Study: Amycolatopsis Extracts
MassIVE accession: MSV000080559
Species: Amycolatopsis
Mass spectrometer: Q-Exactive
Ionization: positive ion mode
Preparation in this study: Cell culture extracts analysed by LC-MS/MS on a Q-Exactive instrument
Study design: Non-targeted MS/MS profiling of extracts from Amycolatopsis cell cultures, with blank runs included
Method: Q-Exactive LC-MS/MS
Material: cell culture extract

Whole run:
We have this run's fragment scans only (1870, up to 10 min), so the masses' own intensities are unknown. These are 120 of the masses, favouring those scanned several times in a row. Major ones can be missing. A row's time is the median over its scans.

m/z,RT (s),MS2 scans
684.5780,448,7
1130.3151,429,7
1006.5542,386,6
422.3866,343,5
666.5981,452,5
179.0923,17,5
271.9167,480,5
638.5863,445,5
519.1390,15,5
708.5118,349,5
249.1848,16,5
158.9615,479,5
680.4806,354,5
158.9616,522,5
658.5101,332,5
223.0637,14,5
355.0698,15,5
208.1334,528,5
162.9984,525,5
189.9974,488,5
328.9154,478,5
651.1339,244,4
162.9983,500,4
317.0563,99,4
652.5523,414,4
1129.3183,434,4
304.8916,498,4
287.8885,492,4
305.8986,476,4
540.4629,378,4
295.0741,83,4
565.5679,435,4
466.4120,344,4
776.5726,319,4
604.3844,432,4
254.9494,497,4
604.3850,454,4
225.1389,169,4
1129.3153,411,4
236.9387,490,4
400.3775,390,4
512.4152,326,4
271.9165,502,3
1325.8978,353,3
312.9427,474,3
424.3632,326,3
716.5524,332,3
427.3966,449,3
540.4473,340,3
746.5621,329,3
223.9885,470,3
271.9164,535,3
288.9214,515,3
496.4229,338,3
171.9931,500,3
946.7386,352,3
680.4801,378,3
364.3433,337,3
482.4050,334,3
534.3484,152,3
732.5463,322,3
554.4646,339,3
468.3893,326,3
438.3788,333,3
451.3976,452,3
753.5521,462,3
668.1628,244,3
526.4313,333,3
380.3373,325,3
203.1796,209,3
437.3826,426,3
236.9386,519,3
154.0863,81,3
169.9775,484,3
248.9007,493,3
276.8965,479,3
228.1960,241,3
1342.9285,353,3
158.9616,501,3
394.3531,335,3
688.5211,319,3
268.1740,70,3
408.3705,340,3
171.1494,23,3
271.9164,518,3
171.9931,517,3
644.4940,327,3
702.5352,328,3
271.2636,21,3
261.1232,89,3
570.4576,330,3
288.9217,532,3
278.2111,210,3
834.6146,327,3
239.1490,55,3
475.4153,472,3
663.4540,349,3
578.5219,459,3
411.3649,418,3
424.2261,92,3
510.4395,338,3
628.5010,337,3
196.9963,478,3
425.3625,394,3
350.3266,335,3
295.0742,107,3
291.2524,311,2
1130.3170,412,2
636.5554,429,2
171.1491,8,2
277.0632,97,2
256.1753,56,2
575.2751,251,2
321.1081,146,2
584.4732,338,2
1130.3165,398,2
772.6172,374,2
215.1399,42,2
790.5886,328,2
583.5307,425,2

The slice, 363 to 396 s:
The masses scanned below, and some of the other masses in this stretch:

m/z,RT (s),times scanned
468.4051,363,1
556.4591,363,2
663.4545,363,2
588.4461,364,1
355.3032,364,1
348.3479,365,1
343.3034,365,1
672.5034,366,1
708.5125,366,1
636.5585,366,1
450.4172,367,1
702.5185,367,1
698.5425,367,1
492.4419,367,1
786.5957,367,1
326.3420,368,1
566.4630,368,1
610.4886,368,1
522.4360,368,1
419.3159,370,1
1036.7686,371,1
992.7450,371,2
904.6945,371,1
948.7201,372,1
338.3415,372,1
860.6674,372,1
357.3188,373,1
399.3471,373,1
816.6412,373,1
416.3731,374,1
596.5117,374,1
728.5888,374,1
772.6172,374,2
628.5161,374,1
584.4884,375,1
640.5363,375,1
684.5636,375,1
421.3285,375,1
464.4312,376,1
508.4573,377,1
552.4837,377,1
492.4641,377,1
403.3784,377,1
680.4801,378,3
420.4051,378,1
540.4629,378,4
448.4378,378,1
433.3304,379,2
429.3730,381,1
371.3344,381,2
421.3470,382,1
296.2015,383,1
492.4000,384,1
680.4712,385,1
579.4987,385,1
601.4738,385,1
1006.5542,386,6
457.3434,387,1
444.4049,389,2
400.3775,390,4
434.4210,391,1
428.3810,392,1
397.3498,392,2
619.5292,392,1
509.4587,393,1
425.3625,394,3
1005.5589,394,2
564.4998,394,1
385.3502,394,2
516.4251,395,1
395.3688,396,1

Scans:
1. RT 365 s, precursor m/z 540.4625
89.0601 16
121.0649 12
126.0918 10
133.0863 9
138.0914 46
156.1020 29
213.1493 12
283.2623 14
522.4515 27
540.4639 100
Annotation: Best ion formula, uncertain: C32H62NO5+. (p = 0.78).
Assigned peaks: m/z 121.0649 C8H9O+; m/z 126.0918 C7H12NO+; m/z 138.0914 C8H12NO+; m/z 156.1020 C8H14NO2+; m/z 213.1493 C12H21O3+; m/z 283.2623 C18H35O2+; m/z 522.4515 C32H60NO4+ (H2O lost); m/z 540.4639 C32H62NO5+ (precursor)

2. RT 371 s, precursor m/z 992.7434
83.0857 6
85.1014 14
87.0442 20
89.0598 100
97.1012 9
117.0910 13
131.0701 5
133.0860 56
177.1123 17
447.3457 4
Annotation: Tentatively CCCCCCCCCCCCCCCCCCOCCOCCOCCOCCOCCOCCOCCOCCOCCOCCOCCOCCOCCOCCOCCOCCO or a related isomer (C50H102O17, [M+NH4]+). (p = 0.53).
Assigned peaks: m/z 83.0857 C6H11+; m/z 85.1014 C6H13+; m/z 87.0442 C4H7O2+; m/z 89.0598 C4H9O2+; m/z 97.1012 C7H13+; m/z 117.0910 C6H13O2+; m/z 131.0701 C6H11O3+; m/z 133.0860 C6H13O3+; m/z 177.1123 C8H17O4+; m/z 447.3457 C28H47O4+

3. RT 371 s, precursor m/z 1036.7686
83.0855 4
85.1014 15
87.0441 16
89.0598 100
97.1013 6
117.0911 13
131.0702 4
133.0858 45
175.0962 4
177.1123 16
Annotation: Likely formula C52H106O18 ([M+NH4]+, ion C52H110NO18+). (p = 0.84).
Ranked candidates for C52H106O18 [M+NH4]+: CCCCCCCCCCCCCCCCCCOCCOCCOCCOCCOCCOCCOCCOCCOCCOCCOCCOCCOCCOCCOCCOCCOCCO, p=48%; other, p=52%
Assigned peaks: m/z 85.1014 C6H13+; m/z 87.0441 C4H7O2+; m/z 89.0598 C4H9O2+; m/z 97.1013 C7H13+; m/z 117.0911 C6H13O2+; m/z 133.0858 C6H13O3+; m/z 177.1123 C8H17O4+

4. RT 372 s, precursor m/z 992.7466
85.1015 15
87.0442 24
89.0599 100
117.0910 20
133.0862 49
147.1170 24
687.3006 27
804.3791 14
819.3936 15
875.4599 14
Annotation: Likely formula C50H102O17 ([M+NH4]+, ion C50H106NO17+). (p = 0.74).
Ranked candidates for C50H102O17 [M+NH4]+: CCCCCCCCCCCCCCCCCCOCCOCCOCCOCCOCCOCCOCCOCCOCCOCCOCCOCCOCCOCCOCCOCCO, p=50%; CC(C)CCCCCCCCCCCCCCCOCCOCCOCCOCCOCCOCCOCCOCCOCCOCCOCCOCCOCCOCCOCCOCCO, p=8%; other, p=42%
Assigned peaks: m/z 85.1015 C6H13+; m/z 87.0442 C4H7O2+; m/z 89.0599 C4H9O2+; m/z 117.0910 C6H13O2+; m/z 133.0862 C6H13O3+; m/z 147.1170 C11H15+

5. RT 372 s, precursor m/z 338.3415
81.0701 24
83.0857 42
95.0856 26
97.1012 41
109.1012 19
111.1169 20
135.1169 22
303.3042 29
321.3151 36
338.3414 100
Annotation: Likely formula C22H43NO ([M+H]+, ion C22H44NO+). (p = 0.97). Class: Fatty Acyls.
Assigned peaks: m/z 81.0701 C6H9+; m/z 83.0857 C6H11+; m/z 95.0856 C7H11+; m/z 97.1012 C7H13+; m/z 109.1012 C8H13+; m/z 111.1169 C8H15+; m/z 135.1169 C10H15+; m/z 303.3042 C22H39+ (H2O + NH3 lost); m/z 321.3151 C22H41O+ (NH3 lost); m/z 338.3414 C22H44NO+ (precursor)

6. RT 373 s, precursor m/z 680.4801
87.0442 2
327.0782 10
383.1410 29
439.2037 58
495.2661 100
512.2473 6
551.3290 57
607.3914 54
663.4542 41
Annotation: [M+NH4]+ of C42H63O4P, probably Tris(2,4-di-tert-butylphenyl)phosphate, CC(C)(C)c1ccc(OP(=O)(Oc2ccc(C(C)(C)C)cc2C(C)(C)C)Oc2ccc(C(C)(C)C)cc2C(C)(C)C)c(C(C)(C)C)c1. (p = 0.84).
Ranked candidates for C42H63O4P [M+NH4]+: Tris(2,4-di-tert-butylphenyl)phosphate, CC(C)(C)c1ccc(OP(=O)(Oc2ccc(C(C)(C)C)cc2C(C)(C)C)Oc2ccc(C(C)(C)C)cc2C(C)(C)C)c(C(C)(C)C)c1, p=84%; other, p=16%
Assigned peaks: m/z 327.0782 C18H16O4P+; m/z 383.1410 C22H24O4P+; m/z 439.2037 C26H32O4P+; m/z 495.2661 C30H40O4P+ (C12H27N lost); m/z 551.3290 C34H48O4P+ (C8H19N lost); m/z 607.3914 C38H56O4P+ (C4H11N lost); m/z 663.4542 C42H64O4P+ (NH3 lost)

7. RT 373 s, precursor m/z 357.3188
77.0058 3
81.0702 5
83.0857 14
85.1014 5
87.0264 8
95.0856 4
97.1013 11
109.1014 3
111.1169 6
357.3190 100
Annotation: Best ion formula, uncertain: C22H45OS+. (p = 0.59).
Assigned peaks: m/z 77.0058 C2H5OS+; m/z 81.0702 C6H9+; m/z 83.0857 C6H11+; m/z 85.1014 C6H13+; m/z 87.0264 C4H7S+; m/z 95.0856 C7H11+; m/z 97.1013 C7H13+; m/z 109.1014 C8H13+; m/z 111.1169 C8H15+; m/z 357.3190 C22H45OS+ (precursor)

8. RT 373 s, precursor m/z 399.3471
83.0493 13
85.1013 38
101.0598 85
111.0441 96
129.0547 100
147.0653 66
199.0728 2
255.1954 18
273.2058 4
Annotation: Likely formula C24H46O4 ([M+H]+, ion C24H47O4+). (p = 0.96). Class: Fatty Acyls.
Ranked candidates for C24H46O4 [M+H]+: bis(7-methyloctyl) hexanedioate, CC(C)CCCCCCOC(=O)CCCCC(=O)OCCCCCCC(C)C, p=21%; bis(3,5,5-trimethylhexyl) hexanedioate, CC(CCOC(=O)CCCCC(=O)OCCC(C)CC(C)(C)C)CC(C)(C)C, p=5%; other, p=74%
Assigned peaks: m/z 83.0493 C5H7O+; m/z 85.1013 C6H13+; m/z 101.0598 C5H9O2+; m/z 111.0441 C6H7O2+; m/z 129.0547 C6H9O3+; m/z 147.0653 C6H11O4+; m/z 255.1954 C15H27O3+ (C9H20O lost)

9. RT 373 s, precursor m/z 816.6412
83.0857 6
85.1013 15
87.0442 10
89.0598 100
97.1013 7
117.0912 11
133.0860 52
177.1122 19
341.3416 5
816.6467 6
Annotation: Likely formula C42H86O13 ([M+NH4]+, ion C42H90NO13+). (p = 0.97).
Assigned peaks: m/z 83.0857 C6H11+; m/z 85.1013 C6H13+; m/z 87.0442 C4H7O2+; m/z 89.0598 C4H9O2+; m/z 97.1013 C7H13+; m/z 117.0912 C6H13O2+; m/z 133.0860 C6H13O3+; m/z 177.1122 C8H17O4+; m/z 341.3416 C22H45O2+; m/z 816.6467 C42H90NO13+ (precursor)

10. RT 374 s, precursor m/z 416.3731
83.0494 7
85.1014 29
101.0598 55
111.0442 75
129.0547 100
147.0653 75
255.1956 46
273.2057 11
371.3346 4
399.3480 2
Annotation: Comes out with scan 8, and the two masses fit one molecule, C24H46O4, as [M+H]+ there and [M+NH4]+ here. So this ion is probably C24H50NO4+.
Assigned peaks: m/z 83.0494 C5H7O+; m/z 85.1014 C6H13+; m/z 101.0598 C5H9O2+; m/z 111.0442 C6H7O2+; m/z 129.0547 C6H9O3+; m/z 147.0653 C6H11O4+; m/z 273.2057 C15H29O4+ (C9H21N lost)

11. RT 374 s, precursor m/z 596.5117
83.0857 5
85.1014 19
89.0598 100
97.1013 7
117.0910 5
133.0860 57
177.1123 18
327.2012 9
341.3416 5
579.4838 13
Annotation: Likely formula C32H66O8 ([M+NH4]+, ion C32H70NO8+). (p = 0.96).
Ranked candidates for C32H66O8 [M+NH4]+: CCCCCCCCCCCCCCCCCCOCCOCCOCCOCCOCCOCCOCCO, p=51%; other, p=49%
Assigned peaks: m/z 83.0857 C6H11+; m/z 85.1014 C6H13+; m/z 97.1013 C7H13+; m/z 117.0910 C6H13O2+; m/z 327.2012 C14H31O8+; m/z 579.4838 C32H67O8+ (NH3 lost)

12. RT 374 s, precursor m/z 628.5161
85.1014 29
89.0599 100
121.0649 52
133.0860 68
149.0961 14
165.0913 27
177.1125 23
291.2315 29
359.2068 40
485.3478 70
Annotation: Tentatively CCCCCCCCCCCCCCCCCCc1ccc(OCCOCCOCCOCCOCCOCCO)cc1 or a related isomer (C36H66O7, [M+NH4]+). (p = 0.51).
Ranked candidates for C36H66O7 [M+NH4]+: CCCCCCCCCCCCCCCCCCc1ccc(OCCOCCOCCOCCOCCOCCO)cc1, p=32%; other, p=68%
Assigned peaks: m/z 85.1014 C6H13+; m/z 121.0649 C8H9O+; m/z 149.0961 C10H13O+; m/z 165.0913 C10H13O2+; m/z 291.2315 C19H31O2+; m/z 359.2068 C18H31O7+; m/z 485.3478 C27H49O7+ (C9H21N lost)

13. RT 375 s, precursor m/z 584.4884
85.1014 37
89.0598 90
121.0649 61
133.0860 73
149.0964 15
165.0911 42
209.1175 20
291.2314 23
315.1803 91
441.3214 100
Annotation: Likely formula C34H62O6 ([M+NH4]+, ion C34H66NO6+). (p = 0.93).
Assigned peaks: m/z 85.1014 C6H13+; m/z 121.0649 C8H9O+; m/z 149.0964 C10H13O+; m/z 165.0911 C10H13O2+; m/z 209.1175 C12H17O3+; m/z 291.2314 C19H31O2+; m/z 315.1803 C16H27O6+; m/z 441.3214 C25H45O6+ (C9H21N lost)

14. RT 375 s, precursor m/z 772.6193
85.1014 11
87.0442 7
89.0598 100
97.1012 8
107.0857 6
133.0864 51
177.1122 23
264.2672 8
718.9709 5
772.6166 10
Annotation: [M+NH4]+ of C40H82O12; probably CCCCCCCCCCCCCCCCCCOCCOCCOCCOCCOCCOCCOCCOCCOCCOCCOCCO or a near isomer. (p = 0.70). Class: Organooxygen compounds.
Assigned peaks: m/z 85.1014 C6H13+; m/z 87.0442 C4H7O2+; m/z 89.0598 C4H9O2+; m/z 97.1012 C7H13+; m/z 107.0857 C8H11+; m/z 133.0864 C6H13O3+; m/z 177.1122 C8H17O4+; m/z 264.2672 C18H34N+; m/z 772.6166 C40H86NO12+ (precursor)

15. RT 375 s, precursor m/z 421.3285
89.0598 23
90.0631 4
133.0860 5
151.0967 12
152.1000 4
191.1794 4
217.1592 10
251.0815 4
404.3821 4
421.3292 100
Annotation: Appears at about the same time as scan 8, and the two masses fit one molecule, C24H46O4, as [M+H]+ there and [M+Na]+ here. So this ion is probably C24H46NaO4+.
Assigned peaks: m/z 151.0967 C6H15O4+; m/z 191.1794 C14H23+; m/z 217.1592 C15H21O+; m/z 421.3292 C24H46NaO4+ (precursor)

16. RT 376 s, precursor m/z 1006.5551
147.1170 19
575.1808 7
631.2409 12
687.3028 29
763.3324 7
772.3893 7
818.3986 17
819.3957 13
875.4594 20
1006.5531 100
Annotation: Fragments with one fitting formula: 147.1170 C11H15+.

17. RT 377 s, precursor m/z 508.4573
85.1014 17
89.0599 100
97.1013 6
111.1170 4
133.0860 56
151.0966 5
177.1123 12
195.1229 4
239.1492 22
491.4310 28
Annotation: Tentatively 2-[2-[2-[2-(2-octadecoxyethoxy)ethoxy]ethoxy]ethoxy]ethanol, CCCCCCCCCCCCCCCCCCOCCOCCOCCOCCOCCO or a related isomer (C28H58O6, [M+NH4]+). (p = 0.60). Class: Organooxygen compounds.
Assigned peaks: m/z 85.1014 C6H13+; m/z 97.1013 C7H13+; m/z 151.0966 C6H15O4+; m/z 239.1492 C10H23O6+; m/z 491.4310 C28H59O6+ (NH3 lost)

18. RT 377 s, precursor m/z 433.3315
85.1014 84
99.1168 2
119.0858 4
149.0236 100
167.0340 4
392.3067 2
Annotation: Likely formula C27H44O4 ([M+H]+, ion C27H45O4+). (p = 0.97).
Assigned peaks: m/z 85.1014 C6H13+; m/z 119.0858 C9H11+; m/z 149.0236 C8H5O3+

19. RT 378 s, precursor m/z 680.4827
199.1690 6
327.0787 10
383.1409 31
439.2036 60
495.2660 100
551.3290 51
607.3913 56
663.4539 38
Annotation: [M+NH4]+ of C42H63O4P, probably Tris(2,4-di-tert-butylphenyl)phosphate, CC(C)(C)c1ccc(OP(=O)(Oc2ccc(C(C)(C)C)cc2C(C)(C)C)Oc2ccc(C(C)(C)C)cc2C(C)(C)C)c(C(C)(C)C)c1. (p = 0.84).
Ranked candidates for C42H63O4P [M+NH4]+: Tris(2,4-di-tert-butylphenyl)phosphate, CC(C)(C)c1ccc(OP(=O)(Oc2ccc(C(C)(C)C)cc2C(C)(C)C)Oc2ccc(C(C)(C)C)cc2C(C)(C)C)c(C(C)(C)C)c1, p=84%; other, p=16%
Assigned peaks: m/z 327.0787 C18H16O4P+; m/z 383.1409 C22H24O4P+; m/z 439.2036 C26H32O4P+; m/z 495.2660 C30H40O4P+ (C12H27N lost); m/z 551.3290 C34H48O4P+ (C8H19N lost); m/z 607.3913 C38H56O4P+ (C4H11N lost); m/z 663.4539 C42H64O4P+ (NH3 lost)

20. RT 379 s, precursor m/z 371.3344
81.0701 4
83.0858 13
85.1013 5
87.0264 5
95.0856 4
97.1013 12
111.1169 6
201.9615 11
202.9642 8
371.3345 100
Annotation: Best ion formula, uncertain: C23H47OS+. (p = 0.59).
Assigned peaks: m/z 81.0701 C6H9+; m/z 83.0858 C6H11+; m/z 85.1013 C6H13+; m/z 87.0264 C4H7S+; m/z 95.0856 C7H11+; m/z 97.1013 C7H13+; m/z 111.1169 C8H15+; m/z 371.3345 C23H47OS+ (precursor)

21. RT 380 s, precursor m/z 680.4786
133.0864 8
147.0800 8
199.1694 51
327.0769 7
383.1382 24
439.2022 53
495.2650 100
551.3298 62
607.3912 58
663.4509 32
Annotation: [M+NH4]+ of C42H63O4P, probably Tris(2,4-di-tert-butylphenyl)phosphate, CC(C)(C)c1ccc(OP(=O)(Oc2ccc(C(C)(C)C)cc2C(C)(C)C)Oc2ccc(C(C)(C)C)cc2C(C)(C)C)c(C(C)(C)C)c1. (p = 0.81).
Ranked candidates for C42H63O4P [M+NH4]+: Tris(2,4-di-tert-butylphenyl)phosphate, CC(C)(C)c1ccc(OP(=O)(Oc2ccc(C(C)(C)C)cc2C(C)(C)C)Oc2ccc(C(C)(C)C)cc2C(C)(C)C)c(C(C)(C)C)c1, p=81%; other, p=19%
Assigned peaks: m/z 147.0800 C10H11O+; m/z 327.0769 C18H16O4P+; m/z 439.2022 C26H32O4P+; m/z 495.2650 C30H40O4P+ (C12H27N lost); m/z 551.3298 C34H48O4P+ (C8H19N lost); m/z 607.3912 C38H56O4P+ (C4H11N lost); m/z 663.4509 C42H64O4P+ (NH3 lost)

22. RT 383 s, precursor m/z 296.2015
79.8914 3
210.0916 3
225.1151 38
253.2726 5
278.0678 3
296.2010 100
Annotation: Best ion formula, uncertain: C20H26NO+. (p = 0.62).
Assigned peaks: m/z 210.0916 C14H12NO+ (C6H14 lost); m/z 225.1151 C15H15NO+•; m/z 296.2010 C20H26NO+ (precursor)

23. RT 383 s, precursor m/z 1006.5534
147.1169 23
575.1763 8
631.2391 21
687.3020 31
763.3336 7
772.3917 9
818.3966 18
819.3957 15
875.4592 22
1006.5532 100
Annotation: Fragments with one fitting formula: 147.1169 C11H15+.

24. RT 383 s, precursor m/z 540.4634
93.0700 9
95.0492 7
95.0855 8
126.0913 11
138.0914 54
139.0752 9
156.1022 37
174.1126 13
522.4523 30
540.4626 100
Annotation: Probably Cer 32:2;O4, C32H61NO5, as [M+H]+. (p = 0.85).
Assigned peaks: m/z 93.0700 C7H9+; m/z 95.0492 C6H7O+; m/z 95.0855 C7H11+; m/z 126.0913 C7H12NO+; m/z 138.0914 C8H12NO+; m/z 139.0752 C8H11O2+; m/z 156.1022 C8H14NO2+; m/z 174.1126 C8H16NO3+; m/z 522.4523 C32H60NO4+ (H2O lost); m/z 540.4626 C32H62NO5+ (precursor)

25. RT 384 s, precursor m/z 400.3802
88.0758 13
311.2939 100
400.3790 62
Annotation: Best ion formula, uncertain: C24H50NO3+. (p = 0.77).
Assigned peaks: m/z 88.0758 C4H10NO+; m/z 311.2939 C20H39O2+ (C4H11NO lost); m/z 400.3790 C24H50NO3+ (precursor)

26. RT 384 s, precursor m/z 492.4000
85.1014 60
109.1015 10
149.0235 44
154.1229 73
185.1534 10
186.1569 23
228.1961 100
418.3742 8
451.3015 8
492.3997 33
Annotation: Fragments with one fitting formula: 154.1229 C9H16NO+, 109.1015 C8H13+, 85.1014 C6H13+.

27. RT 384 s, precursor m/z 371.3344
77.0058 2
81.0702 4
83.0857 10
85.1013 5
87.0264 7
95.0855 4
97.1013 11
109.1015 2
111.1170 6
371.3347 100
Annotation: Best ion formula, uncertain: C23H47OS+. (p = 0.59).
Assigned peaks: m/z 77.0058 C2H5OS+; m/z 81.0702 C6H9+; m/z 83.0857 C6H11+; m/z 85.1013 C6H13+; m/z 87.0264 C4H7S+; m/z 95.0855 C7H11+; m/z 97.1013 C7H13+; m/z 109.1015 C8H13+; m/z 111.1170 C8H15+; m/z 371.3347 C23H47OS+ (precursor)

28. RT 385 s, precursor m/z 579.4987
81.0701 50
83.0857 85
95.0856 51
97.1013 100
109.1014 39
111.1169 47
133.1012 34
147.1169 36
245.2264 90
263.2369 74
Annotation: Best ion formula, uncertain: C36H67O5+. (p = 0.52).
Ranked candidates for C36H66O5 [M+H]+: CCCCCCC(O)CC=CCCCCCCCC(=O)OC(CC=CCCCCCCCC(=O)O)CCCCCC, p=16%; CCCCCCC(O)CC=CCCCCCCCC(=O)OC(=O)CCCCCCCC=CCC(O)CCCCCC, p=7%; CCCCCCC(CC=CCCCCCCCC(=O)O)OC(CC=CCCCCCCCC(=O)O)CCCCCC, p=5%; 10-[(Z)-10-hydroxyoctadec-12-enoyl]oxyoctadec-12-enoic acid, CCCCCC=CCC(O)CCCCCCCCC(=O)OC(CC=CCCCCC)CCCCCCCCC(=O)O, p=3%; other, p=69%
Assigned peaks: m/z 81.0701 C6H9+; m/z 83.0857 C6H11+; m/z 95.0856 C7H11+; m/z 97.1013 C7H13+; m/z 109.1014 C8H13+; m/z 111.1169 C8H15+; m/z 133.1012 C10H13+; m/z 147.1169 C11H15+; m/z 245.2264 C18H29+; m/z 263.2369 C18H31O+

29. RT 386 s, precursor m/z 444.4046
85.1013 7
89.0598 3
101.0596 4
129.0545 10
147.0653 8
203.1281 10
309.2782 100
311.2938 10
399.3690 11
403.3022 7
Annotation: Best ion formula, uncertain: C26H54NO4+. This scan alone may not settle the call. Some main peaks are unassigned, so the spectrum may be mixed.

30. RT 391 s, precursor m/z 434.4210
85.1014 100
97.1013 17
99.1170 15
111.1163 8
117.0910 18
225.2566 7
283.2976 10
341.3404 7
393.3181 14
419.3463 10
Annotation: Tentatively 1-[1-(1-hexadecoxypropan-2-yloxy)propan-2-yloxy]propan-2-ol, CCCCCCCCCCCCCCCCOCC(C)OCC(C)OCC(C)O or a related isomer (C25H52O4, [M+NH4]+). (p = 0.51).
Ranked candidates for C25H52O4 [M+NH4]+: 1-[1-(1-hexadecoxypropan-2-yloxy)propan-2-yloxy]propan-2-ol, CCCCCCCCCCCCCCCCOCC(C)OCC(C)OCC(C)O, p=40%; 2-[2-(2-hexadecoxypropoxy)propoxy]propan-1-ol, CCCCCCCCCCCCCCCCOC(C)COC(C)COC(C)CO, p=6%; other, p=54%
Assigned peaks: m/z 85.1014 C6H13+; m/z 97.1013 C7H13+; m/z 99.1170 C7H15+; m/z 111.1163 C8H15+; m/z 117.0910 C6H13O2+; m/z 225.2566 C16H33+; m/z 341.3404 C22H45O2+

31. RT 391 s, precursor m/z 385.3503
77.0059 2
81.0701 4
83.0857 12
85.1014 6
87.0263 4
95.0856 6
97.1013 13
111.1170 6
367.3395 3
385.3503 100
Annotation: Best ion formula, uncertain: C24H49OS+. (p = 0.73).
Assigned peaks: m/z 77.0059 C2H5OS+; m/z 81.0701 C6H9+; m/z 83.0857 C6H11+; m/z 85.1014 C6H13+; m/z 87.0263 C4H7S+; m/z 95.0856 C7H11+; m/z 97.1013 C7H13+; m/z 111.1170 C8H15+; m/z 367.3395 C24H47S+ (H2O lost); m/z 385.3503 C24H49OS+ (precursor)

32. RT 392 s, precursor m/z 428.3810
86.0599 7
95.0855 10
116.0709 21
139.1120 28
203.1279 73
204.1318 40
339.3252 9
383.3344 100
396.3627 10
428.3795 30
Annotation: Best ion formula, uncertain: C26H51O4+. The selected precursor is its M+1 isotope peak.

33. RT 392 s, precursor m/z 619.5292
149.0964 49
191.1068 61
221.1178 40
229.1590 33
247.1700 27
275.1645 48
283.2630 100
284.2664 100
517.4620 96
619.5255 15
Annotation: Best ion formula, uncertain: C39H71O5+. This ion alone may not settle the call. (p = 0.60).
Assigned peaks: m/z 149.0964 C10H13O+; m/z 191.1068 C12H15O2+; m/z 221.1178 C13H17O3+; m/z 229.1590 C16H21O+; m/z 247.1700 C16H23O2+; m/z 275.1645 C17H23O3+; m/z 283.2630 C18H35O2+; m/z 517.4620 C34H61O3+ (C5H10O2 lost); m/z 619.5255 C39H71O5+ (precursor)

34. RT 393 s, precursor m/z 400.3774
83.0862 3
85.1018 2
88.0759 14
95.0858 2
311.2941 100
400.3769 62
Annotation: Likely formula C24H50NO3 ([M]+, ion C24H50NO3+). (p = 0.81).
Ranked candidates for C24H50NO3 [M]+: 2-hydroxyethyl-dimethyl-(2-octadecanoyloxyethyl)azanium, CCCCCCCCCCCCCCCCCC(=O)OCC[N+](C)(C)CCO, p=49%; other, p=51%
Assigned peaks: m/z 88.0759 C4H10NO+; m/z 311.2941 C20H39O2+ (C4H11NO lost); m/z 400.3769 C24H50NO3+ (precursor)

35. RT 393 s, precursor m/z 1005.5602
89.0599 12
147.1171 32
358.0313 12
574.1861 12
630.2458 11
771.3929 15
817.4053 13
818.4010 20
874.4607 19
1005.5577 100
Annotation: Fragments with one fitting formula: 147.1171 C11H15+, 89.0599 C4H9O2+. Possible markers: 89.0599 (polyethylene glycol unit).

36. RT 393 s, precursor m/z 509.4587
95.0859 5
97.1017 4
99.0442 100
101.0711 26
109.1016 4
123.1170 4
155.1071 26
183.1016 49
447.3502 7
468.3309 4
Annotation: Ranked ion formulas (unconfirmed): C32H61O4+, score 0.54. Top candidate: [M+H]+ of C32H60O4. Under C32H61O4+: assigned ions: 183.1016 C10H15O3+, 155.1071 C9H15O2+, 99.0442 C5H7O2+, 95.0859 C7H11+.

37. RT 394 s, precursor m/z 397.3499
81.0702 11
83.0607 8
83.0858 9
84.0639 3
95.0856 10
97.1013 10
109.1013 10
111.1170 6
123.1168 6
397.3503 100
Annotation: Fragments with one fitting formula: 123.1168 C9H15+, 111.1170 C8H15+, 109.1013 C8H13+, 97.1013 C7H13+, 95.0856 C7H11+, 83.0858 C6H11+, 83.0607 C4H7N2+, 81.0702 C6H9+. Ranked ion formulas (unconfirmed): C25H49OS+, score 0.46.

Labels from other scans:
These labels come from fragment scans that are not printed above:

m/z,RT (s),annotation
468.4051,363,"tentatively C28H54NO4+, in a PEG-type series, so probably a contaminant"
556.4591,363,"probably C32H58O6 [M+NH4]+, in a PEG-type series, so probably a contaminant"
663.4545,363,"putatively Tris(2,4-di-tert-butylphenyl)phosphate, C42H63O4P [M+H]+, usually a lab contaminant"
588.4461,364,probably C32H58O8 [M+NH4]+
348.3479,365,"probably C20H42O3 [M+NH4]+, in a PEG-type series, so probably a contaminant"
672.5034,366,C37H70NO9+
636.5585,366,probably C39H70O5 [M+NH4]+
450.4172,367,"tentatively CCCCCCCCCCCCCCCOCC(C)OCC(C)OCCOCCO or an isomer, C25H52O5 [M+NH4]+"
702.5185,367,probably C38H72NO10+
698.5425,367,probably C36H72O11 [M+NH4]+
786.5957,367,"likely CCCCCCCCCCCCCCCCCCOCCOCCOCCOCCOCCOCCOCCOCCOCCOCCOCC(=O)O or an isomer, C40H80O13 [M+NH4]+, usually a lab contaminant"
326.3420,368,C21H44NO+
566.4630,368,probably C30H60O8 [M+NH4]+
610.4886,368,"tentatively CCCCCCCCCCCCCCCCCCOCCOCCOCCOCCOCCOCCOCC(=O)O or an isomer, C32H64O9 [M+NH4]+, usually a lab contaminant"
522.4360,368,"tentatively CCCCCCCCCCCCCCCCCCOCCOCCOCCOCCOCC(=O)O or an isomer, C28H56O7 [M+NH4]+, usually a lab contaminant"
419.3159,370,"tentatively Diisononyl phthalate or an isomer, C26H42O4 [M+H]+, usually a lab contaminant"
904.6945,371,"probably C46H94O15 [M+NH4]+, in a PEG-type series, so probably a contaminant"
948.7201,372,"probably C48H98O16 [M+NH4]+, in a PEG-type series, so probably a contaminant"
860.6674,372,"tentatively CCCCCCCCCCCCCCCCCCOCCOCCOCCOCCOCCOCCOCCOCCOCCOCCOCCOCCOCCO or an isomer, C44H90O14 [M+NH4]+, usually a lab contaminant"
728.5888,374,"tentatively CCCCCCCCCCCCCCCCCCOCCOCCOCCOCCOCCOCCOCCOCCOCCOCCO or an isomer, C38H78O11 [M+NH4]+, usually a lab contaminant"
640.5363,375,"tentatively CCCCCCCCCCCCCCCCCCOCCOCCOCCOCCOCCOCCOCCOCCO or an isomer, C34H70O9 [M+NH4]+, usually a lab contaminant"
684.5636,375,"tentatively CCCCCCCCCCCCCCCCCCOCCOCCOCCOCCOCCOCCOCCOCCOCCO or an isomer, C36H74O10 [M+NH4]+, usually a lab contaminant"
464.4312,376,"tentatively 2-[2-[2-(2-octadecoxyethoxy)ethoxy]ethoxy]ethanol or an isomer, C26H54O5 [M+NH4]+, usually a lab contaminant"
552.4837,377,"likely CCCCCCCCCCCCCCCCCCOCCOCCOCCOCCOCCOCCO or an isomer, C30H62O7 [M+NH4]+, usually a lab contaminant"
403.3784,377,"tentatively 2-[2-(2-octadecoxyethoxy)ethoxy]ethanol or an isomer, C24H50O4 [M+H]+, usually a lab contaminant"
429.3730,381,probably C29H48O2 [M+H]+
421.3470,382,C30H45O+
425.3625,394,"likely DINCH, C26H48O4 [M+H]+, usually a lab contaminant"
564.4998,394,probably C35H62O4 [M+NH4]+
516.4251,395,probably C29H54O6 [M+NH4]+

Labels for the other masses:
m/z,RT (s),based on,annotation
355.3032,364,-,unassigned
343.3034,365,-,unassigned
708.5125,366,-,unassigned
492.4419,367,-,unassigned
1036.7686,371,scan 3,"probably C52H106O18 [M+NH4]+, in a PEG-type series, so probably a contaminant"
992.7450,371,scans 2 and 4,"tentatively CCCCCCCCCCCCCCCCCCOCCOCCOCCOCCOCCOCCOCCOCCOCCOCCOCCOCCOCCOCCOCCOCCO or an isomer, C50H102O17 [M+NH4]+, usually a lab contaminant"
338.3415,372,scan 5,probably C22H43NO [M+H]+
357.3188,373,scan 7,tentatively C22H45OS+
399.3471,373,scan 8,probably C24H46O4 [M+H]+
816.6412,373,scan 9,"probably C42H86O13 [M+NH4]+, in a PEG-type series, so probably a contaminant"
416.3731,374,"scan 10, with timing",probably [M+NH4]+ of the molecule that gives 399.3471 (C24H46O4)
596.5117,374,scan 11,"probably C32H66O8 [M+NH4]+, in a PEG-type series, so probably a contaminant"
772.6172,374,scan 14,"likely CCCCCCCCCCCCCCCCCCOCCOCCOCCOCCOCCOCCOCCOCCOCCOCCOCCO or an isomer, C40H82O12 [M+NH4]+, usually a lab contaminant"
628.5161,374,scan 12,"tentatively CCCCCCCCCCCCCCCCCCc1ccc(OCCOCCOCCOCCOCCOCCO)cc1 or an isomer, C36H66O7 [M+NH4]+, usually a lab contaminant"
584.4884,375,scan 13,probably C34H62O6 [M+NH4]+
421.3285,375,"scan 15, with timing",probably [M+Na]+ of the molecule that gives 399.3471 (C24H46O4)
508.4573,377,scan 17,"tentatively 2-[2-[2-[2-(2-octadecoxyethoxy)ethoxy]ethoxy]ethoxy]ethanol or an isomer, C28H58O6 [M+NH4]+, usually a lab contaminant"
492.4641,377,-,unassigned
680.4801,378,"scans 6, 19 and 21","likely Tris(2,4-di-tert-butylphenyl)phosphate, C42H63O4P [M+NH4]+, usually a lab contaminant"
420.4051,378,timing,"probably [M+NH4]+ of the molecule that gives 403.3784 (tentatively 2-[2-(2-octadecoxyethoxy)ethoxy]ethanol or an isomer), usually a lab contaminant"
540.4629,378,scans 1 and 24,"likely Cer 32:2;O4, C32H61NO5 [M+H]+"
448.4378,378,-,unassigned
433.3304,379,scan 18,probably C27H44O4 [M+H]+
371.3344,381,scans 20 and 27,tentatively C23H47OS+
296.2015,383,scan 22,tentatively C20H26NO+
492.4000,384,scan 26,unassigned
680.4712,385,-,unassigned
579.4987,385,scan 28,tentatively C36H67O5+
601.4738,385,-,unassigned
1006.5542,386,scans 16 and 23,unassigned
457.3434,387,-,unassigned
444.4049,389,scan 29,tentatively C26H54NO4+ (the spectrum may be mixed)
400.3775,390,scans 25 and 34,probably C24H50NO3 [M]+
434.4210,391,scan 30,"tentatively 1-[1-(1-hexadecoxypropan-2-yloxy)propan-2-yloxy]propan-2-ol or an isomer, C25H52O4 [M+NH4]+, usually a lab contaminant"
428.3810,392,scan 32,perhaps an isotope peak of C26H51O4+
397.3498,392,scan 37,unassigned
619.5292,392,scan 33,tentatively C39H71O5+
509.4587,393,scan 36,unassigned
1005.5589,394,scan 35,unassigned
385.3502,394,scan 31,tentatively C24H49OS+
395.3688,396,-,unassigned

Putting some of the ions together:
- At 373 s, 3 masses probably come from one molecule, C24H46O4: 399.3471 [M+H]+, 421.3285 [M+Na]+ and 416.3731 [M+NH4]+.
- At 377 s, 2 masses probably come from one molecule, tentatively 2-[2-(2-octadecoxyethoxy)ethoxy]ethanol or an isomer (C24H50O4), usually a lab contaminant: 403.3784 [M+H]+ and 420.4051 [M+NH4]+.